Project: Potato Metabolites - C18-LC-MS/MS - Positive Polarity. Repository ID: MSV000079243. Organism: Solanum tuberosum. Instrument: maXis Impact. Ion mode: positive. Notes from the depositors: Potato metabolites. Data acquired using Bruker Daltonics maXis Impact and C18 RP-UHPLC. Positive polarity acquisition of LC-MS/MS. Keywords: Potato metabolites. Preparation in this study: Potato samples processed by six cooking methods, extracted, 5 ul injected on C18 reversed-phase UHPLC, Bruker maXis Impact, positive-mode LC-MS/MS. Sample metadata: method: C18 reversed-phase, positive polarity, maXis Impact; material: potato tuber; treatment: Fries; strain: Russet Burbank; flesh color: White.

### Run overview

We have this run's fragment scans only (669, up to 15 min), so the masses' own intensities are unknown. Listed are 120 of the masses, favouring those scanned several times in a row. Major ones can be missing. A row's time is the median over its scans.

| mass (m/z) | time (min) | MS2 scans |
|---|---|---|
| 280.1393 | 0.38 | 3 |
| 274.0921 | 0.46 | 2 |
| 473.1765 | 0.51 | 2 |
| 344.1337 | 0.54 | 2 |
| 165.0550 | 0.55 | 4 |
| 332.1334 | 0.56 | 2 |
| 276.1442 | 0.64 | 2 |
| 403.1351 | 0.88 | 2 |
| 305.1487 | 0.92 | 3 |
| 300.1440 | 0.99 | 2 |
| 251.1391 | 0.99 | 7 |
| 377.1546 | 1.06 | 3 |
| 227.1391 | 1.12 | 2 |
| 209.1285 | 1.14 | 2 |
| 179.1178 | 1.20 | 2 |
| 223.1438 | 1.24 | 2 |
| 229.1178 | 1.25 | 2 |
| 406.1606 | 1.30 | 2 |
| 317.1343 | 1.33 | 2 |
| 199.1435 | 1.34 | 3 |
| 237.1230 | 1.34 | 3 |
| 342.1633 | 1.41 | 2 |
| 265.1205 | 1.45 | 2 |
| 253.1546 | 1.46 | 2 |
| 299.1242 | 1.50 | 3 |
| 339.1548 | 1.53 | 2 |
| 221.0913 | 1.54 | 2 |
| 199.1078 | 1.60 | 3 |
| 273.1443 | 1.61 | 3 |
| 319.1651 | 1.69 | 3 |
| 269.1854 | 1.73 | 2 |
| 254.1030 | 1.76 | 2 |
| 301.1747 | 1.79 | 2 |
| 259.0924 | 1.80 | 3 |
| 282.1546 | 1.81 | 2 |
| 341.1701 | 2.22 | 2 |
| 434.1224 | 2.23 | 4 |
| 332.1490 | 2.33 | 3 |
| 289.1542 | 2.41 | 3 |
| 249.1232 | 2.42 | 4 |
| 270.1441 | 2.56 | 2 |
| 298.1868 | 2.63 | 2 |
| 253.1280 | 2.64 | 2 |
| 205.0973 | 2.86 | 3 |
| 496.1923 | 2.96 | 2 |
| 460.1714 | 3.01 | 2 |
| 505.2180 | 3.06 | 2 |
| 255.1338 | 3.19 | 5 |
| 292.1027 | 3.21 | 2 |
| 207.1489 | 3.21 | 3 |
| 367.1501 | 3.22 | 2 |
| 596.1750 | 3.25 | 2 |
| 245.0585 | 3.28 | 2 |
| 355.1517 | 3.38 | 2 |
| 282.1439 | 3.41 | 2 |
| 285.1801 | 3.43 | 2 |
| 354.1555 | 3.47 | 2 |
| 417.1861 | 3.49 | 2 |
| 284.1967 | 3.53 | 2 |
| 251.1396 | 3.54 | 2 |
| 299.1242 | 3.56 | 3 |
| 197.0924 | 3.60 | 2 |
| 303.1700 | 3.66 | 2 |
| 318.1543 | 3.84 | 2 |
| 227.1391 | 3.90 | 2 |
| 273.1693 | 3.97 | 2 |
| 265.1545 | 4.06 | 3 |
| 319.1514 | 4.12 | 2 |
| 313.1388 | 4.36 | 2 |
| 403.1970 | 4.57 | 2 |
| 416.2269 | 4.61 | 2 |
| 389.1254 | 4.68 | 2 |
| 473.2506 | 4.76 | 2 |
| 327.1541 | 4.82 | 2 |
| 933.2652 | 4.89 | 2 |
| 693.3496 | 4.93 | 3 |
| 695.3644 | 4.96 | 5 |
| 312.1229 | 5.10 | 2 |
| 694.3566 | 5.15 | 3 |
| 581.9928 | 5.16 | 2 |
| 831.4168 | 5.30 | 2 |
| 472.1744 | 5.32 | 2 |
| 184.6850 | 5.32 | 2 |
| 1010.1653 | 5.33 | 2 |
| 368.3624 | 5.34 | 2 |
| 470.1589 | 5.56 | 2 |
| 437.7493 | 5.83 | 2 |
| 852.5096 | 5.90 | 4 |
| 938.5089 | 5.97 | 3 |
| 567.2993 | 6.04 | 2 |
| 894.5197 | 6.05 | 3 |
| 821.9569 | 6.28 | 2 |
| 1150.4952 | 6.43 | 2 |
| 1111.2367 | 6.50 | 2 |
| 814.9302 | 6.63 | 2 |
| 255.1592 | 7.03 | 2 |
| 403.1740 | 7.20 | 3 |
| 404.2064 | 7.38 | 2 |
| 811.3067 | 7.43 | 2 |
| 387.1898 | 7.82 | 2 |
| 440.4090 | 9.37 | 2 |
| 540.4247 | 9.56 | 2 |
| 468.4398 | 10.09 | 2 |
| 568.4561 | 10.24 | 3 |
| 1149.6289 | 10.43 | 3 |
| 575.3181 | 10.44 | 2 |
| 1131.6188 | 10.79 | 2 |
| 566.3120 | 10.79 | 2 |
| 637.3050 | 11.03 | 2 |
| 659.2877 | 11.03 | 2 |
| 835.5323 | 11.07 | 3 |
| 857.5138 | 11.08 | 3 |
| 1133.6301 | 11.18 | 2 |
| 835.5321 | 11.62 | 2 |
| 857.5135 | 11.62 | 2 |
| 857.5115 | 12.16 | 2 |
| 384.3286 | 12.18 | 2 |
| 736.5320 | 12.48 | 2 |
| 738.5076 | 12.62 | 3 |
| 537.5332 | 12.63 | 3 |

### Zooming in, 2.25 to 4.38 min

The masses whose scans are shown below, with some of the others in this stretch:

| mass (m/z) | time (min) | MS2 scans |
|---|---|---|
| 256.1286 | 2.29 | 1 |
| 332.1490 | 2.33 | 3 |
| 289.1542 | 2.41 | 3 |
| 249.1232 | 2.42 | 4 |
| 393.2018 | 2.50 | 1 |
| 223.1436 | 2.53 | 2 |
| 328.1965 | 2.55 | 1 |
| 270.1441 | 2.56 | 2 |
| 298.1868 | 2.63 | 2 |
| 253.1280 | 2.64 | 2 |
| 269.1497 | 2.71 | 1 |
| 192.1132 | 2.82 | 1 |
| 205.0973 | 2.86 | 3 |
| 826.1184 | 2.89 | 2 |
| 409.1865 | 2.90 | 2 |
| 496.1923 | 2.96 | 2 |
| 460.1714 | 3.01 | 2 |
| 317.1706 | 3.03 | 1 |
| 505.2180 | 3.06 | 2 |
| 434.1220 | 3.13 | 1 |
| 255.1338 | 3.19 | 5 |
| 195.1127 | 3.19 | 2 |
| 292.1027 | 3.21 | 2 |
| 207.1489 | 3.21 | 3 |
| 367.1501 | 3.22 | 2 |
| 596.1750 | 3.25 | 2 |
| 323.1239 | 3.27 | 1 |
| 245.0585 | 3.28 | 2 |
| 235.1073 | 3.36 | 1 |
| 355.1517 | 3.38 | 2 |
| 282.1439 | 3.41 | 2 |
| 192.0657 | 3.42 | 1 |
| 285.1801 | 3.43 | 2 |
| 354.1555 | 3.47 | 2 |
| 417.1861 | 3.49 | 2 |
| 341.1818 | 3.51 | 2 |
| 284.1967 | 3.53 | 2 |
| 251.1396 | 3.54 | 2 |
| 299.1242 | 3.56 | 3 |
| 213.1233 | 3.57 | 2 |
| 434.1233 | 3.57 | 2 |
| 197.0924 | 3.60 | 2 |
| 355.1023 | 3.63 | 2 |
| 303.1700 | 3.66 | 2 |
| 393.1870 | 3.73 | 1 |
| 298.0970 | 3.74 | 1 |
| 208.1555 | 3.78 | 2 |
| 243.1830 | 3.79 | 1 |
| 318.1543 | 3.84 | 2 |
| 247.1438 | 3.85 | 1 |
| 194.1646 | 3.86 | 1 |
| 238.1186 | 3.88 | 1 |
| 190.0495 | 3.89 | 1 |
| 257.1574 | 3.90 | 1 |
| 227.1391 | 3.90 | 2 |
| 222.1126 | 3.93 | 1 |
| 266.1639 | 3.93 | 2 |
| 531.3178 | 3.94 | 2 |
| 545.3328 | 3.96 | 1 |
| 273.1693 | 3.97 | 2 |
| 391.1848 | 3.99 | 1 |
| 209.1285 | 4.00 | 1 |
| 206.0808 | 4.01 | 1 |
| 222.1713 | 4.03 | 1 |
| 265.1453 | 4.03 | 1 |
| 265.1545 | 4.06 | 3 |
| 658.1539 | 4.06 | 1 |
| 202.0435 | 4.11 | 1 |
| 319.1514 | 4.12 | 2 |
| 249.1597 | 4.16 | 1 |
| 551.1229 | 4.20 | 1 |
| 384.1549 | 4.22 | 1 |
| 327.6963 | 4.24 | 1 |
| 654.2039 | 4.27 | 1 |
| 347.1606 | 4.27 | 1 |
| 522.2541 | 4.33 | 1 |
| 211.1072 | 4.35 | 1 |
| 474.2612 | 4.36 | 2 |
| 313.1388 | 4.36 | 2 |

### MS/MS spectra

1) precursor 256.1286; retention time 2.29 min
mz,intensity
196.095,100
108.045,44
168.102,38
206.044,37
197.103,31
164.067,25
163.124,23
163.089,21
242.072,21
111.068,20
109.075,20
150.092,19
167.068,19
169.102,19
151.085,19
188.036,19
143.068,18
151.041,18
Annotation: Fragments with one fitting formula: 150.092 C9H12NO+, 108.045 C6H6NO+.

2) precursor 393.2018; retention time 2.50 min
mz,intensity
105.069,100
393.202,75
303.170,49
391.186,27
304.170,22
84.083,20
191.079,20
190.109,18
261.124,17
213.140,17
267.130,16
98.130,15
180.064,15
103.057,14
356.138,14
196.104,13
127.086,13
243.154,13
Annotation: Neutral losses: C6H12O6 to 213.140. Fragments with one fitting formula: 105.069 C8H9+.

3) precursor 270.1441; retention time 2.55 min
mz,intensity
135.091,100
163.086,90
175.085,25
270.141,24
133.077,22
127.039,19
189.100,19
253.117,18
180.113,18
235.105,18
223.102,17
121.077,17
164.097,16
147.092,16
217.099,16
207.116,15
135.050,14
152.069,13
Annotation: Tentative formulas, best first: C12H20N3O4+, score 0.83. Top candidate: [M+H]+ of C12H19N3O4. If C12H20N3O4+: peaks explained: 253.117 C12H17N2O4+, 235.105 C12H15N2O3+, 189.100 C11H13N2O+, 180.113 C9H14N3O+, 175.085 C10H11N2O+, 163.086 C9H11N2O+, 147.092 C9H11N2+, 135.091 C8H11N2+, 133.077 C8H9N2+, 127.039 C6H7O3+. Neutral losses: NH3 to 253.117, H2O + NH3 to 235.105.

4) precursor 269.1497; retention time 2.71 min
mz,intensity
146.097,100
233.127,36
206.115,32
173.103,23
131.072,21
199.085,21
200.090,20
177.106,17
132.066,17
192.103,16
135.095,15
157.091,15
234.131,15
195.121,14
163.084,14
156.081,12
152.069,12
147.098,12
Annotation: Tentative formulas, best first: C13H21N2O4+, score 0.31. Neutral losses: 2 H2O to 233.127. Fragments with one fitting formula: 146.097 C10H12N+, 132.066 C5H10NO3+.

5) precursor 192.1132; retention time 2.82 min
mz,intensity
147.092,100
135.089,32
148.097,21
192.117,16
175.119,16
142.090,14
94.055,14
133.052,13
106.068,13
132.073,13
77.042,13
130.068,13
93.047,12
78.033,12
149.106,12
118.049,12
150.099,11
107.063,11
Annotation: Best ion formula, uncertain: C10H14N3O+. Much of the strong signal is not assigned to this ion.

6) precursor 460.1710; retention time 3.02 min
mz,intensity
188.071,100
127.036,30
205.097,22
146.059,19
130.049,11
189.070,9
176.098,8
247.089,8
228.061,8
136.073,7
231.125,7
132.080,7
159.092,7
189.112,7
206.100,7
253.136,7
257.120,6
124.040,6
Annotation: Fragments with one fitting formula: 132.080 C9H10N+, 130.049 C5H8NO3+, 124.040 C6H6NO2+.

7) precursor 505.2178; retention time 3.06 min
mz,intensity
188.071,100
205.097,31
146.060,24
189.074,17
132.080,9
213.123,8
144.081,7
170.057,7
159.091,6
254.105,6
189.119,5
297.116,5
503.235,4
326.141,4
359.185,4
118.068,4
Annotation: Fragments with one fitting formula: 159.091 C10H11N2+, 144.081 C10H10N+, 132.080 C9H10N+.

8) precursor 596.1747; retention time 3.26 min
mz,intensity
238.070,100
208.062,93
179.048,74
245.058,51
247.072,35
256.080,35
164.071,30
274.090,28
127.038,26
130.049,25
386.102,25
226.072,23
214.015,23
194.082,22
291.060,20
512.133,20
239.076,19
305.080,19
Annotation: Not annotated.

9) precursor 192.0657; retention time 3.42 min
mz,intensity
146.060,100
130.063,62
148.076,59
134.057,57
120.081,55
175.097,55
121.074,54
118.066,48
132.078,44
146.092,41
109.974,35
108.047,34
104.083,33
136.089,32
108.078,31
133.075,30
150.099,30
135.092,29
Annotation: C10H10NO3+; most likely C10H9NO3 as [M+H]+. No structure assigned. Much of the strong signal is not assigned to this ion.

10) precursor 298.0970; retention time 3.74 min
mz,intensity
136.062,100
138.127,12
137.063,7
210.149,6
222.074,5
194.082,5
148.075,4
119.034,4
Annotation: [M+H]+ of C11H15N5O3S; best candidate, uncertain: 5'-methylthioadenosine, CSCC1OC(n2cnc3c(N)ncnc32)C(O)C1O. (p = 0.69).
Candidates for C11H15N5O3S [M+H]+, with the chance of each: 5'-methylthioadenosine, CSCC1OC(n2cnc3c(N)ncnc32)C(O)C1O, p=0.69 | not listed, p=0.31
Annotated peaks: 119.034 C5H3N4+ | 136.062 C5H6N5+ | 138.127 C9H16N+ | 148.075 C9H10NO+

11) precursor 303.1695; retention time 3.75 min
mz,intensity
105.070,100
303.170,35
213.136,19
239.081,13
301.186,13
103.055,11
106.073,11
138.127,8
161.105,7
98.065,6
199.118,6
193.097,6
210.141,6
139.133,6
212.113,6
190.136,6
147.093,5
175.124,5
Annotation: C17H23N2O3+; most likely C17H22N2O3 as [M+H]+. No structure assigned. This scan alone may not settle the call. (p = 0.76).
Annotated peaks: 103.055 C8H7+ | 105.070 C8H9+ | 138.127 C9H16N+ | 193.097 C10H13N2O2+ | 303.170 precursor

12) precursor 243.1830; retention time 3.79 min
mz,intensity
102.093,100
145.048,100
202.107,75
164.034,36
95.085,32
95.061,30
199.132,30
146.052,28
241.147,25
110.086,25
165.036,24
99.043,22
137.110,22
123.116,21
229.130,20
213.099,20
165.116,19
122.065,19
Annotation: Fragments with one fitting formula: 123.116 C9H15+, 95.085 C7H11+, 95.061 C5H7N2+.

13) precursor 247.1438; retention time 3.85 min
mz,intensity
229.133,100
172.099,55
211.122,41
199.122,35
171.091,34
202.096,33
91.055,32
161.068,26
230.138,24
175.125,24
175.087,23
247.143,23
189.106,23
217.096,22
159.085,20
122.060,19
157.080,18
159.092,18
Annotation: Best ion formula, uncertain: C14H19N2O2+. (p = 0.80).
Annotated peaks: 91.055 C7H7+ | 122.060 C7H8NO+ | 159.092 C10H11N2+ (loss of C4H8O2) | 171.091 C11H11N2+ (loss of C3H8O2) | 172.099 C11H12N2+• | 175.087 C10H11N2O+ (loss of C4H8O) | 199.122 C13H15N2+ (loss of CH4O2) | 211.122 C14H15N2+ (loss of 2 H2O) | 217.096 C12H13N2O2+ (loss of C2H6) | 229.133 C14H17N2O+ (loss of H2O) | 247.143 precursor

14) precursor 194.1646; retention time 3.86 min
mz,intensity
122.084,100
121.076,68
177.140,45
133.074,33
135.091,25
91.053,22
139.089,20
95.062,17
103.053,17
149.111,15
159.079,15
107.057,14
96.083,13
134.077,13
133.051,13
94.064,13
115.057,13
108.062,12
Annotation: Best ion formula, uncertain: C11H20N3+.

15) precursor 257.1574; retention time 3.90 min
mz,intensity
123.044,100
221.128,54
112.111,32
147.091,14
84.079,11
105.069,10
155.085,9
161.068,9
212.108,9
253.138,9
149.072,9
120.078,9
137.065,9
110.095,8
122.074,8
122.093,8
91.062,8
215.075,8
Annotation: Fragments with one fitting formula: 84.079 C5H10N+.

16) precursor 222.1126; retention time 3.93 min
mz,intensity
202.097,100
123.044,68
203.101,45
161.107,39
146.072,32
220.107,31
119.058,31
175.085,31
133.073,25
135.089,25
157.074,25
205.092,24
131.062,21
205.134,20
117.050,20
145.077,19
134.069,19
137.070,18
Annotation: C12H16NO3+; most likely C12H15NO3 as [M+H]+. No structure assigned. Much of the strong signal is not assigned to this ion.

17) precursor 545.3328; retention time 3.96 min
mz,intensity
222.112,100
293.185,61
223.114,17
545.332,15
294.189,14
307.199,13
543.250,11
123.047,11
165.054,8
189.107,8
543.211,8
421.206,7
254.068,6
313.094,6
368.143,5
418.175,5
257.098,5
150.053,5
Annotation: C29H45N4O6+; most likely C29H44N4O6 as [M+H]+. No structure assigned. (p = 0.95). Class: Phenols.
Candidates for C29H44N4O6 [M+H]+, with the chance of each: NCCCN(CCCCCN(CCCN)C(=O)CCc1ccc(O)c(O)c1)C(=O)CCc1ccc(O)c(O)c1, p=0.04 | O=C(CCc1ccc(O)c(O)c1)NCCCCNCCCCNCCCNC(=O)CCc1ccc(O)c(O)c1 (in silico), p=0.04 | CN(CCCCNCCCNC(=O)CCc1ccc(O)c(O)c1)CCCNC(=O)CCc1ccc(O)c(O)c1 (in silico), p=0.04 | not listed, p=0.88
Annotated peaks: 165.054 C9H9O3+ | 222.112 C12H16NO3+ | 293.185 C16H25N2O3+ | 421.206 C20H29N4O6+ | 545.332 precursor

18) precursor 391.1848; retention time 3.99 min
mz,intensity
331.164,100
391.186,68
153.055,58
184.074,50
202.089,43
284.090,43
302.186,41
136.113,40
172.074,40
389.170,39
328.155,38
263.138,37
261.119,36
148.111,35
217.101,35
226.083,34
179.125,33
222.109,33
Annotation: Neutral losses: C2H4O2 to 331.164. Fragments with one fitting formula: 148.111 C10H14N+, 136.113 C9H14N+.

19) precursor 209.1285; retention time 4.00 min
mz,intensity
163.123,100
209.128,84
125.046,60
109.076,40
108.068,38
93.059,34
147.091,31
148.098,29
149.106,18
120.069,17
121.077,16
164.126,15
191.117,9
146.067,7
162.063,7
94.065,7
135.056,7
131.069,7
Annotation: Composition C11H17N2O2+; not identified further. (p = 0.99). Class: Carboxylic acids and derivatives.
Annotated peaks: 108.068 C6H8N2+• | 109.076 C6H9N2+ | 125.046 C6H7NO2+• | 147.091 C9H11N2+ (loss of C2H6O2) | 148.098 C9H12N2+• | 149.106 C9H13N2+ (loss of C2H4O2) | 163.123 C10H15N2+ (loss of CH2O2) | 191.117 C11H15N2O+ (loss of H2O) | 209.128 precursor

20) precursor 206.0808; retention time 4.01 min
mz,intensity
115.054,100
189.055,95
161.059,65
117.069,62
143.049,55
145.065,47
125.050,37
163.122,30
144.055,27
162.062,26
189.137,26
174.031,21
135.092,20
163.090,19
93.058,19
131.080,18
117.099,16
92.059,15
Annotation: C11H12NO3+; most likely C11H11NO3 as [M+H]+. No structure assigned. (p = 0.77).
Annotated peaks: 93.058 C6H7N+• | 115.054 C9H7+ (loss of C2H5NO3) | 117.069 C9H9+ (loss of C2H3NO3) | 143.049 C10H7O+ (loss of CH5NO2) | 145.065 C10H9O+ (loss of CH3NO2) | 161.059 C10H9O2+ (loss of CH3NO) | 174.031 C10H6O3+• | 189.055 C11H9O3+ (loss of NH3)

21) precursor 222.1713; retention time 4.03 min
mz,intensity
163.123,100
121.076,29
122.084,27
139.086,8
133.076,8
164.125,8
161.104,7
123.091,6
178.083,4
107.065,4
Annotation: C11H20N5+; most likely C11H19N5 as [M+H]+. No structure assigned. (p = 0.91).
Annotated peaks: 121.076 C7H9N2+ | 122.084 C7H10N2+• | 123.091 C7H11N2+ (loss of C4H9N3) | 133.076 C8H9N2+ (loss of C3H11N3) | 163.123 C10H15N2+ (loss of CH5N3)

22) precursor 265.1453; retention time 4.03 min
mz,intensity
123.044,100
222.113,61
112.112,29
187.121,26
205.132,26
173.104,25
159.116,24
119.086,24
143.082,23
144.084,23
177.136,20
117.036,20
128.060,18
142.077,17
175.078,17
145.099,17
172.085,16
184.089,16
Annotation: Best ion formula, uncertain: C15H21O4+. This scan alone may not settle the call. Much of the strong signal is not assigned to this ion.

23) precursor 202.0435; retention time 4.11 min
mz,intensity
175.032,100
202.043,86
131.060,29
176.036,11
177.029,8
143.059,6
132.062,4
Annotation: [M+H]+ of C10H7N3S; best candidate, uncertain: Thiabendazole, c1ccc2[nH]c(-c3cscn3)nc2c1. The call may need more than this one scan. (p = 0.53).
Candidates, with the chance of each: Thiabendazole, c1ccc2[nH]c(-c3cscn3)nc2c1 as [M+H]+, p=0.53 | 4-(3H-benzimidazol-1-ium-1-yl)-1,3-thiazole, c1ccc2c(c1)[nH]c[n+]2-c1cscn1 as [M+H]+, p=0.05 | not listed, p=0.42
Annotated peaks: 131.060 C8H7N2+ (loss of C2HNS) | 143.059 C9H7N2+ (loss of CHNS) | 175.032 C9H7N2S+ (loss of HCN) | 202.043 precursor

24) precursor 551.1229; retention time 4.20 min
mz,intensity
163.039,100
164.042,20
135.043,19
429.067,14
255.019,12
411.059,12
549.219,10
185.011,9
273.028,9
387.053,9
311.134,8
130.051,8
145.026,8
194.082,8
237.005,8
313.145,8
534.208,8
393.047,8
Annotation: Unassigned.

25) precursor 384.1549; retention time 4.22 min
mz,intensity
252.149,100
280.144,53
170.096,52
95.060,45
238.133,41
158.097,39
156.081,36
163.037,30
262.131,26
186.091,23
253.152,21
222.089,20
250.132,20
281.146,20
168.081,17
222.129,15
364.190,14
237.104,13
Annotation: Likely calcium adduct ion: CaC16H28N2O6+. (p = 0.57)

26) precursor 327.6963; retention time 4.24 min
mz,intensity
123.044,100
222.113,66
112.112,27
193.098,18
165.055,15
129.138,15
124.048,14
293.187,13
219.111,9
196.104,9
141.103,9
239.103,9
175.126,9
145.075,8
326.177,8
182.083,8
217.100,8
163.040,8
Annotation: Fragments with one fitting formula: 112.112 C7H14N+.

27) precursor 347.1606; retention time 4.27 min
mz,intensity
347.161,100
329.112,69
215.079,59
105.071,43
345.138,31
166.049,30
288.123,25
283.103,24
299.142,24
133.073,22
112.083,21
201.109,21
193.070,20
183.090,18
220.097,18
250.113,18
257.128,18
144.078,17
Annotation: Fragments with one fitting formula: 105.071 C8H9+.

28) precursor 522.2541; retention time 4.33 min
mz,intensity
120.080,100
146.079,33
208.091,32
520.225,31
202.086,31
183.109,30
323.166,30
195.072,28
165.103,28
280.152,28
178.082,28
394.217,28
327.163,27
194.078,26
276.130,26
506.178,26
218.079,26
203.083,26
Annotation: C24H36N5O8+; most likely C24H35N5O8 as [M+H]+. No structure assigned. This scan alone may not settle the call. (p = 0.90).
Candidates for C24H35N5O8 [M+H]+, with the chance of each: CC(C)C(NC(=O)C(CCC(=O)O)NC(=O)C(CCC(N)=O)NC(=O)C(N)Cc1ccccc1)C(=O)O (in silico), p=0.19 | not listed, p=0.81
Annotated peaks: 120.080 C8H10N+ | 178.082 C5H12N3O4+ | 183.109 C4H15N4O4+ | 195.072 C4H11N4O5+ | 202.086 C12H12NO2+ | 208.091 C6H14N3O5+ | 276.130 C9H18N5O5+ | 394.217 C16H32N3O8+

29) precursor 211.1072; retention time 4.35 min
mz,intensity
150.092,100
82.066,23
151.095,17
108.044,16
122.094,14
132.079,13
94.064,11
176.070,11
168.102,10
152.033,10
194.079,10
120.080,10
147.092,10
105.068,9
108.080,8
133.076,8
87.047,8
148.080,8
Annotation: C10H15N2O3+; most likely C10H14N2O3 as [M+H]+. No structure assigned. (p = 0.93).
Annotated peaks: 82.066 C5H8N+ | 94.064 C6H8N+ | 105.068 C8H9+ | 108.044 C6H6NO+ | 108.080 C7H10N+ | 120.080 C8H10N+ (loss of C2H5NO3) | 132.079 C9H10N+ (loss of CH5NO3) | 133.076 C8H9N2+ (loss of C2H6O3) | 147.092 C9H11N2+ (loss of CH2O2 + H2O) | 150.092 C9H12NO+ (loss of CH3NO2) | 152.033 C7H6NO3+ (loss of C3H9N) | 168.102 C9H14NO2+ (loss of HNCO) | 176.070 C10H10NO2+ (loss of H2O + NH3)

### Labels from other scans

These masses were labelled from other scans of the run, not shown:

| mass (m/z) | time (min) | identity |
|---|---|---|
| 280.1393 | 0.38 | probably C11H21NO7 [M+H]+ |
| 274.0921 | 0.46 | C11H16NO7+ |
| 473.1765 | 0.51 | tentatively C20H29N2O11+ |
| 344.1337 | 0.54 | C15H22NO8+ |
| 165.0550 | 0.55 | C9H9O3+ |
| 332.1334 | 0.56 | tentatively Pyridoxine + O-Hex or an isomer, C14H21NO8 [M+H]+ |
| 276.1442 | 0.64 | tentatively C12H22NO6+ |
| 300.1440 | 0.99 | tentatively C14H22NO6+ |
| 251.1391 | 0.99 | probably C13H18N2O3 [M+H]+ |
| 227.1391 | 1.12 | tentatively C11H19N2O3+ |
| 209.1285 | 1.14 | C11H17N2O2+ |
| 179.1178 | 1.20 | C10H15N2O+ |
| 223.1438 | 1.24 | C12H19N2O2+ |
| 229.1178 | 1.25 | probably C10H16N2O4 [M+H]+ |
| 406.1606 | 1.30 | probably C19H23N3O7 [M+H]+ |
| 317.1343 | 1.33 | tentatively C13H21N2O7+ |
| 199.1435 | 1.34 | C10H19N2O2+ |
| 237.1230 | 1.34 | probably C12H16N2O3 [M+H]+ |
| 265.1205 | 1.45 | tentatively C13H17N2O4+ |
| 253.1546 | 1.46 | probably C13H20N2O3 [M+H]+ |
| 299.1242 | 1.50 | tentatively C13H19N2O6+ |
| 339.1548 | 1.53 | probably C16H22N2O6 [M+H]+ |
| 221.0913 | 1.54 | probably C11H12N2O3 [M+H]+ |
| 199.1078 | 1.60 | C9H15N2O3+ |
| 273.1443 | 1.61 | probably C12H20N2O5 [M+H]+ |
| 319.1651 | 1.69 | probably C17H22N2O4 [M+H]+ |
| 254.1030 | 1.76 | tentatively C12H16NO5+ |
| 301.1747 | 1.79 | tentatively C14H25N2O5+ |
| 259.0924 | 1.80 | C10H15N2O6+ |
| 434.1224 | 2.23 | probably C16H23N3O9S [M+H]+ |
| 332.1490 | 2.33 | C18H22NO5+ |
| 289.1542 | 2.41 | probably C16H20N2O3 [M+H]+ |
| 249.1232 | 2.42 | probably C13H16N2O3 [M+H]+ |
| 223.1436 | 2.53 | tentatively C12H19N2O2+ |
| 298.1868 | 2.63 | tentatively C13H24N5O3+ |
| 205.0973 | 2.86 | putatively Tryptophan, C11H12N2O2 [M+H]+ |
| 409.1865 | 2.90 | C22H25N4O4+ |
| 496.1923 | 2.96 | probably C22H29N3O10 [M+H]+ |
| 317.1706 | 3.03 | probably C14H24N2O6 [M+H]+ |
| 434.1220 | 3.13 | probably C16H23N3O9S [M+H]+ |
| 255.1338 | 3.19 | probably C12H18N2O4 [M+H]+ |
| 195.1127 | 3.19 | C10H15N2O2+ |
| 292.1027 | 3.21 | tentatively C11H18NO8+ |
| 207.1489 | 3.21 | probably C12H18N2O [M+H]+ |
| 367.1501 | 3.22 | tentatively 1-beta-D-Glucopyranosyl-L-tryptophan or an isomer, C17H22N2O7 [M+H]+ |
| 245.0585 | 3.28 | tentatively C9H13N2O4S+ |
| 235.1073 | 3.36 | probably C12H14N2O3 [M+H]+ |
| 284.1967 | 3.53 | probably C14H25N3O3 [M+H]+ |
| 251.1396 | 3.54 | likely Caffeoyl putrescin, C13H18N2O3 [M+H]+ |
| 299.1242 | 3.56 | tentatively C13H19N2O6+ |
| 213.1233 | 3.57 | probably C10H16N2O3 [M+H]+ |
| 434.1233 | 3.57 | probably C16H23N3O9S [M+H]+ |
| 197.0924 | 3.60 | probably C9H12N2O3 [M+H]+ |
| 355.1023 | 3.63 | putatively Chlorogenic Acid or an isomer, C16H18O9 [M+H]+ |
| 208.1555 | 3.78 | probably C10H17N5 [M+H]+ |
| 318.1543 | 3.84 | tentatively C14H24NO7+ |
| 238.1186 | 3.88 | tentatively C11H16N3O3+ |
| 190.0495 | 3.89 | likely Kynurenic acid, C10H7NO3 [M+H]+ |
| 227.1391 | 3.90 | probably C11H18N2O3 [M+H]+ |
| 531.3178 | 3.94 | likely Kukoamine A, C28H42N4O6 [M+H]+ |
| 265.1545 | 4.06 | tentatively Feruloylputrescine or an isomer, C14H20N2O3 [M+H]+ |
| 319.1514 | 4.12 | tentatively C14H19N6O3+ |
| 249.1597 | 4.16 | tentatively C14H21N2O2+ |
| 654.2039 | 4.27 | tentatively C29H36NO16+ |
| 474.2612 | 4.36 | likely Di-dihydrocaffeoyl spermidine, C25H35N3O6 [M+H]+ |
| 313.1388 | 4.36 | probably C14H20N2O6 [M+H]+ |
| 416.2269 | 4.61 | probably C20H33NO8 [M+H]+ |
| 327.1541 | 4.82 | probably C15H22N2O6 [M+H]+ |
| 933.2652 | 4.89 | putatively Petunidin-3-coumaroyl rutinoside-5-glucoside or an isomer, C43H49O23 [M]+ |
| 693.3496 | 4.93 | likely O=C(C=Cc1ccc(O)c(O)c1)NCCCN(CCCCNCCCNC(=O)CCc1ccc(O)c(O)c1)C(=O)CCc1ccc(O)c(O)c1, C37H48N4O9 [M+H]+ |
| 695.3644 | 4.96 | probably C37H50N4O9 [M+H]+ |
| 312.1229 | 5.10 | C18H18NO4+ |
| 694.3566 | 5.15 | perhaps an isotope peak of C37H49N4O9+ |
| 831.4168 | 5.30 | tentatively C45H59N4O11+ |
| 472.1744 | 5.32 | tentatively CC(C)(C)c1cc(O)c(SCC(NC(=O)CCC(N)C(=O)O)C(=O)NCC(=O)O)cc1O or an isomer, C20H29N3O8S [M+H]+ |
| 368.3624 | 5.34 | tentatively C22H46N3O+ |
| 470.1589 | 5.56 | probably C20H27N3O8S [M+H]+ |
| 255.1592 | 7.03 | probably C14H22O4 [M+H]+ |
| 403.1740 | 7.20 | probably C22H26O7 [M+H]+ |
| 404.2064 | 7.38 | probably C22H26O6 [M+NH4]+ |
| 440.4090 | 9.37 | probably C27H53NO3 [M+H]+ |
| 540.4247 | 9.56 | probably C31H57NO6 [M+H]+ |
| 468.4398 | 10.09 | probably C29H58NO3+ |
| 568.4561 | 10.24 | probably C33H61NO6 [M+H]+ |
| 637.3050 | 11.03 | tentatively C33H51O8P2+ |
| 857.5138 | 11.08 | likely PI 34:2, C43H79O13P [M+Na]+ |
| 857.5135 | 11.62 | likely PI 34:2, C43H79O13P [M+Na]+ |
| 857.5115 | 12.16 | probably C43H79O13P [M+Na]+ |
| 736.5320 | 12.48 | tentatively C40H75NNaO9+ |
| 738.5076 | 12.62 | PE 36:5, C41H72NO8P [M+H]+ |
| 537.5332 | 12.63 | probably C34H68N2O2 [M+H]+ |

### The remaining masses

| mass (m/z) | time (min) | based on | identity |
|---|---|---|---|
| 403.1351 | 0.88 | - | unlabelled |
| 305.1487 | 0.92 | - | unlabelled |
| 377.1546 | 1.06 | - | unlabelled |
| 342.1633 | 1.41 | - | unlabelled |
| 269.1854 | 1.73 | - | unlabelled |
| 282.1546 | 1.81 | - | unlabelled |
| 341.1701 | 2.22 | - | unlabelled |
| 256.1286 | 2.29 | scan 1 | unlabelled |
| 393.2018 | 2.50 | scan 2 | unlabelled |
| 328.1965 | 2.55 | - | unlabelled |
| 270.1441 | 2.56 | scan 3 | unlabelled |
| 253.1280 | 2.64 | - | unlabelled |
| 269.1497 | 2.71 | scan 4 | unlabelled |
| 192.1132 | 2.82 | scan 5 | tentatively C10H14N3O+ (the spectrum may be mixed) |
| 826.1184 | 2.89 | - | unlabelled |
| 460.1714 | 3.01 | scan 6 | unlabelled |
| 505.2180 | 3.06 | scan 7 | unlabelled |
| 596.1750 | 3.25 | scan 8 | unlabelled |
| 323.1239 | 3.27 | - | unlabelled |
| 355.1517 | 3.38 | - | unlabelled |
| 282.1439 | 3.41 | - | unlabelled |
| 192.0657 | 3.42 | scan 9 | probably C10H9NO3 [M+H]+ (the spectrum may be mixed) |
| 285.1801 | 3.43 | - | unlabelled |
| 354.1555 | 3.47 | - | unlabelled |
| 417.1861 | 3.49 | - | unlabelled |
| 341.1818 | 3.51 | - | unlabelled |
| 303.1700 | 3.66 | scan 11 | probably C17H22N2O3 [M+H]+ |
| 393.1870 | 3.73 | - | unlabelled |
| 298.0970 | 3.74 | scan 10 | tentatively 5'-methylthioadenosine, C11H15N5O3S [M+H]+ |
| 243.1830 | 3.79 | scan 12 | unlabelled |
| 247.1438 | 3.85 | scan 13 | tentatively C14H19N2O2+ |
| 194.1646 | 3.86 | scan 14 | tentatively C11H20N3+ |
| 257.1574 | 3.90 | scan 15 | unlabelled |
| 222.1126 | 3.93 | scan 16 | probably C12H15NO3 [M+H]+ (the spectrum may be mixed) |
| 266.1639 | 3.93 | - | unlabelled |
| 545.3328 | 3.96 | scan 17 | probably C29H44N4O6 [M+H]+ |
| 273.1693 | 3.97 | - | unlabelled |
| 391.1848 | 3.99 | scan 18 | unlabelled |
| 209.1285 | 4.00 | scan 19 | C11H17N2O2+ |
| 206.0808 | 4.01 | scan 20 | probably C11H11NO3 [M+H]+ |
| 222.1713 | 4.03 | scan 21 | probably C11H19N5 [M+H]+ |
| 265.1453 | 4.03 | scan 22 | tentatively C15H21O4+ (the spectrum may be mixed) |
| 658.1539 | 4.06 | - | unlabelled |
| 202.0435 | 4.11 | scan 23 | tentatively Thiabendazole, C10H7N3S [M+H]+ |
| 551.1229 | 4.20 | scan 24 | unlabelled |
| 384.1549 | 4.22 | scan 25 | probably a calcium adduct ion |
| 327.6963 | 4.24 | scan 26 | unlabelled |
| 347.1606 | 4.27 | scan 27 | unlabelled |
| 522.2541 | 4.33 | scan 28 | probably C24H35N5O8 [M+H]+ |
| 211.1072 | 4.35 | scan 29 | probably C10H14N2O3 [M+H]+ |
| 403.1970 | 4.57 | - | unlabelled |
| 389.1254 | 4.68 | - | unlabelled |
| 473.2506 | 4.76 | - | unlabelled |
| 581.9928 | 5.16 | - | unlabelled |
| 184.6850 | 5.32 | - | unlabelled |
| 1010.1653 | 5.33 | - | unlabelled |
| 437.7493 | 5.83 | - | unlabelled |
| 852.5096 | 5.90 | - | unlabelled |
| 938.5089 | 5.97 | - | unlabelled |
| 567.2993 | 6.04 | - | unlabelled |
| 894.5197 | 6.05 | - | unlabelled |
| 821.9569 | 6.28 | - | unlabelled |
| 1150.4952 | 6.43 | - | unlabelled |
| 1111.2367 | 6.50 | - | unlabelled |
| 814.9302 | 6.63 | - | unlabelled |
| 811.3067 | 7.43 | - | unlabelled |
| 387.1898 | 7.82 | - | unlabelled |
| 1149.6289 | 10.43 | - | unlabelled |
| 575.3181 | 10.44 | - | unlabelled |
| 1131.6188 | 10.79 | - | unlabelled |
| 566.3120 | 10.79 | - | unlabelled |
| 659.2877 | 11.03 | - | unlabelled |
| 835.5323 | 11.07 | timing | probably [M+H]+ of the molecule that gives 857.5138 (likely PI 34:2) |
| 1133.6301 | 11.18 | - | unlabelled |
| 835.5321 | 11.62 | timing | probably [M+H]+ of the molecule that gives 857.5135 (likely PI 34:2) |
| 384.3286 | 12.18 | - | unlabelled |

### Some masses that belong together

- At 11.08 min, 2 masses probably come from one molecule, likely PI 34:2 (C43H79O13P): 857.5138 [M+Na]+ and 835.5323 [M+H]+.
- At 11.62 min, 2 masses probably come from one molecule, likely PI 34:2 (C43H79O13P): 857.5135 [M+Na]+ and 835.5321 [M+H]+.